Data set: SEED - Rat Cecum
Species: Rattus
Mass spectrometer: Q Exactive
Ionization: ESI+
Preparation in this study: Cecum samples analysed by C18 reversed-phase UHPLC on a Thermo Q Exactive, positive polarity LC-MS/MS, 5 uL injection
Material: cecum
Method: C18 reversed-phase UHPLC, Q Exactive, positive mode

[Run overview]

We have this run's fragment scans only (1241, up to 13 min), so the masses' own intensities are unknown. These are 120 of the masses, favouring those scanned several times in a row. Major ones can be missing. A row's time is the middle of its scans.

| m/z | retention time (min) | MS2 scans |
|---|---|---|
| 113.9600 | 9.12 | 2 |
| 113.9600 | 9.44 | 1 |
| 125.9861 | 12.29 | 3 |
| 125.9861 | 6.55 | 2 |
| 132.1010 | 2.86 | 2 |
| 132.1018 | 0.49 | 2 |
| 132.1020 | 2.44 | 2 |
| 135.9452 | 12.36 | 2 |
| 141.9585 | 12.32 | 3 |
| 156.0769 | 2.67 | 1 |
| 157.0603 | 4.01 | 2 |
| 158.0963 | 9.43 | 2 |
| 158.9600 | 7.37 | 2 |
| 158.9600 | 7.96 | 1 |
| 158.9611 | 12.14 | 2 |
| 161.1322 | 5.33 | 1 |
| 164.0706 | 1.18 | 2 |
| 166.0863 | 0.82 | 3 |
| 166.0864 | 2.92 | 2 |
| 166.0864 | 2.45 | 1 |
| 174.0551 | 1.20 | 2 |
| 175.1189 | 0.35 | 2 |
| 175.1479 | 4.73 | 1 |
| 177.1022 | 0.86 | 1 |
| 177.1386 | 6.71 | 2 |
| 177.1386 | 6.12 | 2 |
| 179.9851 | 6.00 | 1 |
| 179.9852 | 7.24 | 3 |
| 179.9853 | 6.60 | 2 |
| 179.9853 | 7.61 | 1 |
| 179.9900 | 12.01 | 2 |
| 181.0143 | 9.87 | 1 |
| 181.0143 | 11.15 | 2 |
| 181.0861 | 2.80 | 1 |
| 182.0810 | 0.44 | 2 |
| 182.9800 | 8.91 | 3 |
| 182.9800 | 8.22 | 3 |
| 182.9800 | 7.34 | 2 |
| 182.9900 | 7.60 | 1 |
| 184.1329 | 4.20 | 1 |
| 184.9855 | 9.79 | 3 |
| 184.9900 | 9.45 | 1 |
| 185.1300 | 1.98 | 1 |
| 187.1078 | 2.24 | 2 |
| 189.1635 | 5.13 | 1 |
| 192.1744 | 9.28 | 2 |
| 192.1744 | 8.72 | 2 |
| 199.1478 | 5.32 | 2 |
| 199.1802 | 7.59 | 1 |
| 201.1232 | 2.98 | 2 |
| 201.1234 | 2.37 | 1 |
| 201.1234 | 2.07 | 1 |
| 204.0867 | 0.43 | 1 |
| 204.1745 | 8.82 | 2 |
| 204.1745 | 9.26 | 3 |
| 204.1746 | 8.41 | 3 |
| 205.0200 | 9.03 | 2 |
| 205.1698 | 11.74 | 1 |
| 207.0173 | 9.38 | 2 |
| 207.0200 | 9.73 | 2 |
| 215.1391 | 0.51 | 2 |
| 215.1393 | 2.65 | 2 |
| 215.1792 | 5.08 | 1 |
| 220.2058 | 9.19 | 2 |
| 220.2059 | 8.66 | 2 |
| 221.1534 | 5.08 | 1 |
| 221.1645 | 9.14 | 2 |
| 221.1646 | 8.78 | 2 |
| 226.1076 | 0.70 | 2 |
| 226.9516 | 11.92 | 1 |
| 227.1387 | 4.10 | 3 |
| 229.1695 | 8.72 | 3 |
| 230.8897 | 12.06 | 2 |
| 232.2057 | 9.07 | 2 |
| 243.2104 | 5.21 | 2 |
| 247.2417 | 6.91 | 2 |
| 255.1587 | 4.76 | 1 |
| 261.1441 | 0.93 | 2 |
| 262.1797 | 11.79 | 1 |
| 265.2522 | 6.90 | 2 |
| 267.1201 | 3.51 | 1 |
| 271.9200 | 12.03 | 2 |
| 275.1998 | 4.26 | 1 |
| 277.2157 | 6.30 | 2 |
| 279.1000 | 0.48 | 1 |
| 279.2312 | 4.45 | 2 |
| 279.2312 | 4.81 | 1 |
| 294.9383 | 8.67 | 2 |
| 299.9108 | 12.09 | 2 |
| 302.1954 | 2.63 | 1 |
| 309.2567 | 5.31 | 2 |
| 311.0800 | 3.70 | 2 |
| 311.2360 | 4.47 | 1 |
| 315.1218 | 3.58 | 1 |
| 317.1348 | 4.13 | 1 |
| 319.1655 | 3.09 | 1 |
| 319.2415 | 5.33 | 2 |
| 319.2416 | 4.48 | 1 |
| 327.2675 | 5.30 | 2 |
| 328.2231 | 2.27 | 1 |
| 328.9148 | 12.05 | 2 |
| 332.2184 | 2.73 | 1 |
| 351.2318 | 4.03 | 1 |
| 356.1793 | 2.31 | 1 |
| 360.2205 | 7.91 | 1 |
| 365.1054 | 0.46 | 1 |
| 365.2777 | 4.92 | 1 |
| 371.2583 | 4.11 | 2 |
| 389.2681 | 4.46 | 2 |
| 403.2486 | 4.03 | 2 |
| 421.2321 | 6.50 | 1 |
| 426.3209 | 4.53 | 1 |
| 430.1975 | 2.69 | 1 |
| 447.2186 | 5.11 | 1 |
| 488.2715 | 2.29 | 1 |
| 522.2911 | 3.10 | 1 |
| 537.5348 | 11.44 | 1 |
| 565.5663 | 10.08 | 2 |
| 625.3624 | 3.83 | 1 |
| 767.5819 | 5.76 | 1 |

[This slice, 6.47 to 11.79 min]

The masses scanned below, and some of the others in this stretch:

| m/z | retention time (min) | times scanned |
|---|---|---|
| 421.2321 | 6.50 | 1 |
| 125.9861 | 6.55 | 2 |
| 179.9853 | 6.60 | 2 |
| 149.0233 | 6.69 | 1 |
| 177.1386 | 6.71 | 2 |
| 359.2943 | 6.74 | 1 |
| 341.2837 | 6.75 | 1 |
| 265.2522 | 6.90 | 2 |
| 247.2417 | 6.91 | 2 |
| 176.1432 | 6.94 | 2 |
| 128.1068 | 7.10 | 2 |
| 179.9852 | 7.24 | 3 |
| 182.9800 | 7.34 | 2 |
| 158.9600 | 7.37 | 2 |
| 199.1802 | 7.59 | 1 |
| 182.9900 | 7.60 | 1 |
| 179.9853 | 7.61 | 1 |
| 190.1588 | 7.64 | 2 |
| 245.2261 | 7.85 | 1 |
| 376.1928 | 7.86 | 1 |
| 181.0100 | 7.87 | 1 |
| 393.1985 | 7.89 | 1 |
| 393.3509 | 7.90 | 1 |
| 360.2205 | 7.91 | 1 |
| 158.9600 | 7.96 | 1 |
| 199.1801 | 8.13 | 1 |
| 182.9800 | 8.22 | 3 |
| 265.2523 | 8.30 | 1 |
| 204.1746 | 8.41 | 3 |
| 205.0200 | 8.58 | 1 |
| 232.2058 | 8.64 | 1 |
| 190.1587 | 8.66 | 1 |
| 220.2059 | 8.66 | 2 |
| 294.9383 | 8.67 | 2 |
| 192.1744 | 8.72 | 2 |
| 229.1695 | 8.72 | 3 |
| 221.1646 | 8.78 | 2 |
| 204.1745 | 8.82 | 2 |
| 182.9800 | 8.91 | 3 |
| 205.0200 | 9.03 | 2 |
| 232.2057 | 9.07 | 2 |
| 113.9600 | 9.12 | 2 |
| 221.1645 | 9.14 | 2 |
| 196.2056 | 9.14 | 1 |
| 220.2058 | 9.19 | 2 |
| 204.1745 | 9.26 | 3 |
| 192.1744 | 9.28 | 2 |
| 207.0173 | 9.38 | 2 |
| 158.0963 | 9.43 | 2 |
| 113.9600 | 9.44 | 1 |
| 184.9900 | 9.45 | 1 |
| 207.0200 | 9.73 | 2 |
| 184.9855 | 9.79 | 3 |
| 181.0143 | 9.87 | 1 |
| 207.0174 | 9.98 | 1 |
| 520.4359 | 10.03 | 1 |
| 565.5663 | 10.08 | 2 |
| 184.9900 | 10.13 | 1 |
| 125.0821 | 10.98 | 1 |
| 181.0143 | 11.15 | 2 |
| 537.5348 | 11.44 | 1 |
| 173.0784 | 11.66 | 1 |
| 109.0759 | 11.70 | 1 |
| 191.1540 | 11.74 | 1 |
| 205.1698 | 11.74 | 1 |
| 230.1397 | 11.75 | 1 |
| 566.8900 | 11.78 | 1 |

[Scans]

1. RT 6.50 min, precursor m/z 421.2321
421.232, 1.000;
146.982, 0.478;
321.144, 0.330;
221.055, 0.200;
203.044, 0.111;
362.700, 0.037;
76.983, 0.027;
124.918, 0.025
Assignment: Ion C18H39NaO7P+, likely [M+Na]+ of C18H39O7P; structure open. Estimated probability 1.00. Likely class: Organic phosphoric acids and derivatives.
Peak assignments: 146.982 = C2H5NaO4P+; 203.044 = C6H13NaO4P+; 221.055 = C6H15NaO5P+; 321.144 = C12H27NaO6P+; 421.232 = precursor
Possible structures for C18H39O7P [M+Na]+ (probability): Tri(butoxyethyl)phosphate, CCCCOCCOP(=O)(OCCOCCCC)OCCOCCCC: 17%; something else: 83%

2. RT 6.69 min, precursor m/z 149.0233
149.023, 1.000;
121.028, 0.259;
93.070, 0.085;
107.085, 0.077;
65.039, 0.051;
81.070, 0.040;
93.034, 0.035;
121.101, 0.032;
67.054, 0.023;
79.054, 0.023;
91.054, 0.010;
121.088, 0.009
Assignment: Composition C8H5O3+; not identified further. Estimated probability 1.00.
Peak assignments: 65.039 = C5H5+ (loss of C3O3); 93.034 = C6H5O+ (loss of C2O2); 121.028 = C7H5O2+ (loss of CO); 149.023 = precursor

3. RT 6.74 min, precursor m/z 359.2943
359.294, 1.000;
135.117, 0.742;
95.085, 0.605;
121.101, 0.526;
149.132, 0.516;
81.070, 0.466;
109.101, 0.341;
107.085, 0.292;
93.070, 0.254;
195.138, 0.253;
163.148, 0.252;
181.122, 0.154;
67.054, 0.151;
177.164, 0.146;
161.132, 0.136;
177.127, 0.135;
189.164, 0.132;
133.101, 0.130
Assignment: Putatively Lithocholic acid (C24H40O3, [M+H-H2O]+): CC(CCC(=O)O)C1CCC2C3CCC4CC(O)CCC4(C)C3CCC12C. Class: Lipids and lipid-like molecules / Steroids and steroid derivatives.
Peak assignments: 67.054 = C5H7+; 81.070 = C6H9+; 93.070 = C7H9+; 95.085 = C7H11+; 107.085 = C8H11+; 109.101 = C8H13+; 121.101 = C9H13+; 133.101 = C10H13+; 135.117 = C10H15+; 149.132 = C11H17+; 161.132 = C12H17+; 163.148 = C12H19+; 177.127 = C12H17O+; 177.164 = C13H21+; 181.122 = C11H17O2+; 189.164 = C14H21+; 195.138 = C12H19O2+; 359.294 = precursor

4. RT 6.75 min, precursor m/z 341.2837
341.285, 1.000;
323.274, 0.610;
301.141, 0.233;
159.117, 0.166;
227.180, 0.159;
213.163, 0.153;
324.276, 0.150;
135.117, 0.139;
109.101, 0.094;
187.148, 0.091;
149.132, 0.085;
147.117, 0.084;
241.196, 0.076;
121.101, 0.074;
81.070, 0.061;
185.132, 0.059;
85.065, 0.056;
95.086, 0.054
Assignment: Composition C24H37O+; not identified further. Estimated probability 1.00. Likely class: Steroids and steroid derivatives.
Peak assignments: 81.070 = C6H9+; 85.065 = C5H9O+; 95.086 = C7H11+; 109.101 = C8H13+; 121.101 = C9H13+; 135.117 = C10H15+; 147.117 = C11H15+; 149.132 = C11H17+; 159.117 = C12H15+; 185.132 = C14H17+; 187.148 = C14H19+; 213.163 = C16H21+; 227.180 = C17H23+; 241.196 = C18H25+; 323.274 = C24H35+ (loss of H2O); 341.285 = precursor

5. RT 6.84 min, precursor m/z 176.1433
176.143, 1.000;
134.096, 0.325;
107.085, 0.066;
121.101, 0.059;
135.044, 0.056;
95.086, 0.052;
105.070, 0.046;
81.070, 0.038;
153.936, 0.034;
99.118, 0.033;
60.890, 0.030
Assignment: Composition C12H18N+; not identified further. Estimated probability 0.99.
Peak assignments: 81.070 = C6H9+ (loss of C6H9N); 95.086 = C7H11+ (loss of C5H7N); 99.118 = C7H15+ (loss of C5H3N); 105.070 = C8H9+ (loss of C4H9N); 107.085 = C8H11+ (loss of C4H7N); 121.101 = C9H13+ (loss of C3H5N); 134.096 = C9H12N+ (loss of C3H6); 176.143 = precursor

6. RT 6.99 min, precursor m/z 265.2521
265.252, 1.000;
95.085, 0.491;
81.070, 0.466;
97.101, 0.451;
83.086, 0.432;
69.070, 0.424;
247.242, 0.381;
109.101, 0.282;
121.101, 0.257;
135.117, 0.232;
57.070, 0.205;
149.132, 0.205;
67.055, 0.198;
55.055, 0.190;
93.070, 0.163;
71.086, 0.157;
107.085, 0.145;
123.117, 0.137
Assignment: FA 18:1, C18H34O2, [M+H-H2O]+ (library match). Double-bond position and branching are not determined.
Peak assignments: 55.055 = C4H7+; 57.070 = C4H9+; 67.055 = C5H7+; 69.070 = C5H9+; 71.086 = C5H11+; 81.070 = C6H9+; 83.086 = C6H11+; 93.070 = C7H9+; 95.085 = C7H11+; 97.101 = C7H13+; 107.085 = C8H11+; 109.101 = C8H13+; 121.101 = C9H13+; 123.117 = C9H15+; 135.117 = C10H15+; 149.132 = C11H17+; 247.242 = C18H31+ (loss of H2O); 265.252 = precursor

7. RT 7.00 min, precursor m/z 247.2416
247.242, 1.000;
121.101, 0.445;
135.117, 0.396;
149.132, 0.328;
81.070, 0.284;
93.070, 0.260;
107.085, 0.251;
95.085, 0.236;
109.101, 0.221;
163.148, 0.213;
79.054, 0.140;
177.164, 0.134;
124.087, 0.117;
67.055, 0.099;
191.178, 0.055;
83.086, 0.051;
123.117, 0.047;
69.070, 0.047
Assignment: Appears at about the same time as scan 6, and the two masses fit one molecule, C18H34O2, as [M+H-H2O]+ there and [M+H-2H2O]+ here. The ion is then C18H31+.
Peak assignments: 67.055 = C5H7+; 69.070 = C5H9+; 79.054 = C6H7+; 81.070 = C6H9+; 83.086 = C6H11+; 93.070 = C7H9+; 95.085 = C7H11+; 107.085 = C8H11+; 109.101 = C8H13+; 121.101 = C9H13+; 123.117 = C9H15+; 135.117 = C10H15+; 149.132 = C11H17+ (loss of C7H14); 163.148 = C12H19+ (loss of C6H12); 177.164 = C13H21+ (loss of C5H10); 191.178 = C14H23+ (loss of C4H8); 247.242 = precursor

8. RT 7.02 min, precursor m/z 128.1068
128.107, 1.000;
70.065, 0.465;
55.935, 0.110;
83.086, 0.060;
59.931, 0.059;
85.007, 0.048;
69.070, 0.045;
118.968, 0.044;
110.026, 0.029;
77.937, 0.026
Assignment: Composition C7H14NO+; not identified further. Estimated probability 0.96.
Peak assignments: 69.070 = C5H9+ (loss of C2H5NO); 70.065 = C4H8N+ (loss of C3H6O); 83.086 = C6H11+ (loss of CH3NO); 128.107 = precursor

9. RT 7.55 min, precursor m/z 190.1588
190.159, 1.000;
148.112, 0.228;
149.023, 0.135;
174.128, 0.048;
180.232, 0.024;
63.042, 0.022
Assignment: Composition C13H20N+; not identified further. Estimated probability 1.00.
Peak assignments: 148.112 = C10H14N+ (loss of C3H6); 174.128 = C12H16N+ (loss of CH4); 190.159 = precursor
Possible structures for C13H19N [M+H]+ (probability): 3,3-dimethyl-6-propan-2-yl-1,2-dihydroindole, CC(C)c1ccc2c(c1)NCC2(C)C: 4%; 2-methyl-8-propan-2-yl-1,2,3,4-tetrahydroquinoline, CC1CCc2cccc(C(C)C)c2N1: 4%; 3,3-dimethyl-7-propan-2-yl-1,2-dihydroindole, CC(C)c1cccc2c1NCC2(C)C: 4%; something else: 88%

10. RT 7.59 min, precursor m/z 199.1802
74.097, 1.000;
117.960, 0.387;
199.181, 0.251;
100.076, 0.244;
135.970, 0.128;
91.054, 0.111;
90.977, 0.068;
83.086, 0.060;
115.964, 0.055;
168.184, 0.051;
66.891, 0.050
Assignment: Ion C11H23N2O+, likely [M+H]+ of C11H22N2O; structure open. Estimated probability 0.94. Likely class: Organic carbonic acids and derivatives.
Peak assignments: 74.097 = C4H12N+; 83.086 = C6H11+; 91.054 = C7H7+; 100.076 = C5H10NO+ (loss of C6H13N); 199.181 = precursor
Possible structures for C11H22N2O [M+H]+ (probability): 3-cyclohexyl-1,1-diethylurea, CCN(CC)C(=O)NC1CCCCC1: 38%; something else: 62%

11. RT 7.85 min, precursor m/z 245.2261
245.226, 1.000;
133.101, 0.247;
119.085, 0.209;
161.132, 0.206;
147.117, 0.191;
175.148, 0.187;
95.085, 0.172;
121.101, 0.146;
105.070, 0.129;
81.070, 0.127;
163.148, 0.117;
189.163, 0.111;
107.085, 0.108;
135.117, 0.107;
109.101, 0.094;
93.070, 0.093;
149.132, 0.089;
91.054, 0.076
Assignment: Composition C18H29+; not identified further. Estimated probability 1.00.
Peak assignments: 81.070 = C6H9+; 91.054 = C7H7+; 93.070 = C7H9+; 95.085 = C7H11+; 105.070 = C8H9+; 107.085 = C8H11+; 109.101 = C8H13+; 119.085 = C9H11+; 121.101 = C9H13+; 133.101 = C10H13+; 135.117 = C10H15+; 147.117 = C11H15+ (loss of C7H14); 149.132 = C11H17+ (loss of C7H12); 161.132 = C12H17+ (loss of C6H12); 163.148 = C12H19+ (loss of C6H10); 175.148 = C13H19+ (loss of C5H10); 189.163 = C14H21+ (loss of C4H8); 245.226 = precursor

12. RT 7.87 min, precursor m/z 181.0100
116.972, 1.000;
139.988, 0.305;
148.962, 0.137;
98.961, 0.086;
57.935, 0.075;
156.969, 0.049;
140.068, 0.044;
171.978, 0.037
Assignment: Reads as inorganic or metal-containing ion. Estimated probability 0.80.

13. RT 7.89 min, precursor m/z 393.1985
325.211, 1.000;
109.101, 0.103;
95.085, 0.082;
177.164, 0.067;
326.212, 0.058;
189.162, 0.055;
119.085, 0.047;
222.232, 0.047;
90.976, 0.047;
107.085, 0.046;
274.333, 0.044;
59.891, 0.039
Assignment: By mass alone: 109.101 C8H13+, 95.085 C7H11+.

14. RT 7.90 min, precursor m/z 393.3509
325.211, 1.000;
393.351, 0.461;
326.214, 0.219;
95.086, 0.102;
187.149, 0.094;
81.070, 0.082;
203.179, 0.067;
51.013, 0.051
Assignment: Best ion formula, uncertain: C29H45+. A better scan would help confirm this. Much of the strong signal is not assigned to this ion.

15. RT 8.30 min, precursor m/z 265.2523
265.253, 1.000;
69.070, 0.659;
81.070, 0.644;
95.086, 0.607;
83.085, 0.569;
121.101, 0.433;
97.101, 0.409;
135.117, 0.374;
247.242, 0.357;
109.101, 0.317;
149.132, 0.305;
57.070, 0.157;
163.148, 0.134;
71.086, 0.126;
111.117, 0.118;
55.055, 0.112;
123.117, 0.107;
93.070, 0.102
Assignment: [M+H-H2O]+ of FA 18:1, C18H34O2; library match, given at the level the spectrum supports. Belongs to fatty acid.
Peak assignments: 55.055 = C4H7+; 57.070 = C4H9+; 69.070 = C5H9+; 71.086 = C5H11+; 81.070 = C6H9+; 83.085 = C6H11+; 93.070 = C7H9+; 95.086 = C7H11+; 97.101 = C7H13+; 109.101 = C8H13+; 111.117 = C8H15+; 121.101 = C9H13+; 123.117 = C9H15+; 135.117 = C10H15+; 149.132 = C11H17+; 163.148 = C12H19+; 247.242 = C18H31+ (loss of H2O); 265.253 = precursor

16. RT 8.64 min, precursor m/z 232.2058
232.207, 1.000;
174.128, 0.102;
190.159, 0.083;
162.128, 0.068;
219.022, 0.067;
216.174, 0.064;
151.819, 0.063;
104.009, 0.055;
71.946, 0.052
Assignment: Composition C16H26N+; not identified further. Estimated probability 0.96.
Peak assignments: 162.128 = C11H16N+ (loss of C5H10); 174.128 = C12H16N+ (loss of C4H10); 190.159 = C13H20N+ (loss of C3H6); 216.174 = C15H22N+ (loss of CH4); 232.207 = precursor
Possible structures for C16H25N [M+H]+ (probability): 2-tert-butyl-4-propan-2-yl-5,6,7,8-tetrahydroquinoline, CC(C)c1cc(C(C)(C)C)nc2c1CCCC2: 11%; 2-ethylidene-3,3,5-trimethyl-1-propyl-4,5-dihydroindole, CC=C1N(CCC)C2=C(CC(C)C=C2)C1(C)C: 7%; 2-cyclopentyl-4,6-di(propan-2-yl)pyridine, CC(C)c1cc(C(C)C)nc(C2CCCC2)c1: 4%; something else: 78%

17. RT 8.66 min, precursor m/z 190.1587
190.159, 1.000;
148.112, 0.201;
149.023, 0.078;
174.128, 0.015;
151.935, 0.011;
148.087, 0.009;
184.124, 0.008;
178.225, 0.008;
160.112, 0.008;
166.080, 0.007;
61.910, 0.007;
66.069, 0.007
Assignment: Composition C13H20N+; not identified further. Estimated probability 1.00.
Peak assignments: 148.112 = C10H14N+ (loss of C3H6); 174.128 = C12H16N+ (loss of CH4); 190.159 = precursor

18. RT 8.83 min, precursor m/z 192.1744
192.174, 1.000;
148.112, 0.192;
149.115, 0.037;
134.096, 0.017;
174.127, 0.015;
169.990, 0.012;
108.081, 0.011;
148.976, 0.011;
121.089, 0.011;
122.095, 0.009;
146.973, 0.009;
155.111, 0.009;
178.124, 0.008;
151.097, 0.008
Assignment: Composition C13H22N+; not identified further. Estimated probability 1.00.
Peak assignments: 108.081 = C7H10N+ (loss of C6H12); 134.096 = C9H12N+ (loss of C4H10); 148.112 = C10H14N+ (loss of C3H8); 192.174 = precursor

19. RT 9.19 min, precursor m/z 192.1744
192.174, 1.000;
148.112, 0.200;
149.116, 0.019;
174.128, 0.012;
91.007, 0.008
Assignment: Composition C13H22N+; not identified further. Estimated probability 1.00.
Peak assignments: 148.112 = C10H14N+ (loss of C3H8); 192.174 = precursor

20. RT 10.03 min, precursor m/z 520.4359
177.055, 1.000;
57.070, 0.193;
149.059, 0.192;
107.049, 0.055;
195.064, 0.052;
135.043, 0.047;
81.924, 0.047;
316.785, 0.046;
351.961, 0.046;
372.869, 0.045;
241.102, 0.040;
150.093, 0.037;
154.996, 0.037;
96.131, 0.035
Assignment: Ion C32H58NO4+, likely [M+NH4]+ of C32H54O4; structure open. Estimated probability 0.96.
Peak assignments: 57.070 = C4H9+; 107.049 = C7H7O+; 135.043 = C8H7O2+; 149.059 = C9H9O2+; 177.055 = C10H9O3+

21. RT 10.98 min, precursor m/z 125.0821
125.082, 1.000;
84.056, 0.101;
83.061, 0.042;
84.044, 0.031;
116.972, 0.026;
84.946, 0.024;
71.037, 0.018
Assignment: Composition C5H9N4+; not identified further. Estimated probability 1.00.
Peak assignments: 83.061 = C4H7N2+ (loss of CH2N2); 84.056 = C3H6N3+ (loss of C2H3N); 125.082 = precursor

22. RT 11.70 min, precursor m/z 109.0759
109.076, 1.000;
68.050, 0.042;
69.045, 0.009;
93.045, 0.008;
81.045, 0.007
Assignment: Composition C6H9N2+; not identified further. Estimated probability 1.00.
Peak assignments: 68.050 = C4H6N+ (loss of C2H3N); 69.045 = C3H5N2+ (loss of C3H4); 81.045 = C4H5N2+ (loss of C2H4); 93.045 = C5H5N2+ (loss of CH4); 109.076 = precursor

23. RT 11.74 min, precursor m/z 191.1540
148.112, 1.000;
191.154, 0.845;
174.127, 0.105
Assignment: Ion C12H19N2+, likely [M+H]+ of C12H18N2; structure open. Estimated probability 0.90.
Peak assignments: 148.112 = C10H14N+ (loss of C2H5N); 174.127 = C12H16N+ (loss of NH3); 191.154 = precursor

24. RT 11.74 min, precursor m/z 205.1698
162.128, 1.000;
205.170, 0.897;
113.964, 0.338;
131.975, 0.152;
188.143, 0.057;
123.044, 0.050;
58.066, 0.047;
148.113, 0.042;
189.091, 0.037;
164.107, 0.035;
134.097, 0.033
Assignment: Ion C13H21N2+, likely [M+H]+ of C13H20N2; structure open. Estimated probability 0.97.
Peak assignments: 58.066 = C3H8N+; 148.113 = C10H14N+ (loss of C3H7N); 162.128 = C11H16N+ (loss of C2H5N); 188.143 = C13H18N+ (loss of NH3); 205.170 = precursor
Possible structures for C13H20N2 [M+H]+ (probability): 1-(3,5-dimethylphenyl)-1,4-diazepane, Cc1cc(C)cc(N2CCCNCC2)c1: 9%; 1-(2,6-dimethylphenyl)-1,4-diazepane, Cc1cccc(C)c1N1CCCNCC1: 5%; 1-(3,4-dimethylphenyl)-1,4-diazepane, Cc1ccc(N2CCCNCC2)cc1C: 5%; something else: 81%

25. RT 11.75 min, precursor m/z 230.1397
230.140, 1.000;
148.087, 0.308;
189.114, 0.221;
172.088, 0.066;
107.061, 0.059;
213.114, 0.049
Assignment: Composition C12H16N5+; not identified further. Estimated probability 1.00. Likely class: Diazines.
Peak assignments: 107.061 = C6H7N2+; 148.087 = C8H10N3+ (loss of C4H6N2); 213.114 = C12H13N4+ (loss of NH3); 230.140 = precursor

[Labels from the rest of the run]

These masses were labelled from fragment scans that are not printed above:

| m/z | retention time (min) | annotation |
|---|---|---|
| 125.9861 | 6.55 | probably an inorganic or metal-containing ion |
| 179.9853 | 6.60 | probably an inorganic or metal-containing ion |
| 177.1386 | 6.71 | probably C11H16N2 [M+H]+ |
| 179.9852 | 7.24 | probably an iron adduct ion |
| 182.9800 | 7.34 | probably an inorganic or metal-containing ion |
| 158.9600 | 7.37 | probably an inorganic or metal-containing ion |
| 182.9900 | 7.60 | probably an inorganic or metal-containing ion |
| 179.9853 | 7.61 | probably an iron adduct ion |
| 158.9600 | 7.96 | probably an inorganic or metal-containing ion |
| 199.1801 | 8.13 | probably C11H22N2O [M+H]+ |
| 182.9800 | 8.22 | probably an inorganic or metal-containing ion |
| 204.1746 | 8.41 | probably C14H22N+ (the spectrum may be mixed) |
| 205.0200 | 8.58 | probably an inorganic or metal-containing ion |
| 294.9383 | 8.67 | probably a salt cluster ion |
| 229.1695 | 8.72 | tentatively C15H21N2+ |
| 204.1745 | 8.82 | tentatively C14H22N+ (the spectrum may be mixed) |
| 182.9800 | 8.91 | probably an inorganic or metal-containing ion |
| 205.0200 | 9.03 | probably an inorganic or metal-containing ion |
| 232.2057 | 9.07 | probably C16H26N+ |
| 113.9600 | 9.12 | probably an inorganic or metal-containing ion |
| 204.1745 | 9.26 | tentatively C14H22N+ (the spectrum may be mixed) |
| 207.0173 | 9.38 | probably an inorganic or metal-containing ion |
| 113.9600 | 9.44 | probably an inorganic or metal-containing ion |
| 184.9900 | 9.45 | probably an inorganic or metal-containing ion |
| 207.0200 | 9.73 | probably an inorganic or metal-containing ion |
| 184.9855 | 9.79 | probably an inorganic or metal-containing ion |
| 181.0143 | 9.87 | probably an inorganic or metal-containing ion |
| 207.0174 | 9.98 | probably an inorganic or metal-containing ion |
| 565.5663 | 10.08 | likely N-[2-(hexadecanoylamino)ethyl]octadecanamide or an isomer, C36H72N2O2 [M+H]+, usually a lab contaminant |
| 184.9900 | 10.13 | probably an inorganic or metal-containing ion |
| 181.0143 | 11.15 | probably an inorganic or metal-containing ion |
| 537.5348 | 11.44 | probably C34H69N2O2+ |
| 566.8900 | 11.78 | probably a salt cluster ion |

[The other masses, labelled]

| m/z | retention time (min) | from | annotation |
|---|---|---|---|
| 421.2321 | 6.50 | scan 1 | probably C18H39O7P [M+Na]+ |
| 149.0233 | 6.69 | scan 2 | C8H5O3+ |
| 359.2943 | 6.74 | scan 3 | putatively Lithocholic acid, C24H40O3 [M+H-H2O]+ |
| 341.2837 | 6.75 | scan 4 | C24H37O+ |
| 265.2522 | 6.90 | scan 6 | putatively FA 18:1, C18H34O2 [M+H-H2O]+ |
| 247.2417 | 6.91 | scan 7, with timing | probably [M+H-2H2O]+ of the molecule that gives 265.2522 (putatively FA 18:1) |
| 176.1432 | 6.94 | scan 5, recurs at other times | C12H18N+ (perhaps background, or a peak's tail) |
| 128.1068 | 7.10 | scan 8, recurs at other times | C7H14NO+ (perhaps background, or a peak's tail) |
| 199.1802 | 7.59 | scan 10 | probably C11H22N2O [M+H]+ |
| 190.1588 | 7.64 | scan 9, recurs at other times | C13H20N+ (perhaps background, or a peak's tail) |
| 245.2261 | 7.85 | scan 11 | C18H29+ |
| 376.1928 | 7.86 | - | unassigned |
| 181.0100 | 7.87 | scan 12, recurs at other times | probably an inorganic or metal-containing ion (perhaps background, or a peak's tail) |
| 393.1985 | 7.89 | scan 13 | unassigned |
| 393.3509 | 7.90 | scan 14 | tentatively C29H45+ (the spectrum may be mixed) |
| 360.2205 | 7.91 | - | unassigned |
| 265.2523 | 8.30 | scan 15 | putatively FA 18:1, C18H34O2 [M+H-H2O]+ |
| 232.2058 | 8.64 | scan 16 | C16H26N+ |
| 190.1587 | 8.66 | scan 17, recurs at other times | C13H20N+ (perhaps background, or a peak's tail) |
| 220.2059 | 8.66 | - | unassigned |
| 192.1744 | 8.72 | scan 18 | C13H22N+ |
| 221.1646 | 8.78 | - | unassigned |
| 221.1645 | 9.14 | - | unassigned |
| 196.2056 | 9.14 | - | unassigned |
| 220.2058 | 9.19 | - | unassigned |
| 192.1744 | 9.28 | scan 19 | C13H22N+ |
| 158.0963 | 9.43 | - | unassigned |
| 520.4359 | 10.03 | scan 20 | probably C32H54O4 [M+NH4]+ |
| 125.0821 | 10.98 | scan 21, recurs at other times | C5H9N4+ (perhaps background, or a peak's tail) |
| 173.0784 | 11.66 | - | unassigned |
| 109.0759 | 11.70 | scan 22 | C6H9N2+ |
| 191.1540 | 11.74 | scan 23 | probably C12H18N2 [M+H]+ |
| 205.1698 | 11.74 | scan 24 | probably C13H20N2 [M+H]+ |
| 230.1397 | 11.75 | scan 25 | C12H16N5+ |

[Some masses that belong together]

- At 6.90 min, 2 masses probably come from one molecule, putatively FA 18:1 (C18H34O2): 265.2522 [M+H-H2O]+ and 247.2417 [M+H-2H2O]+.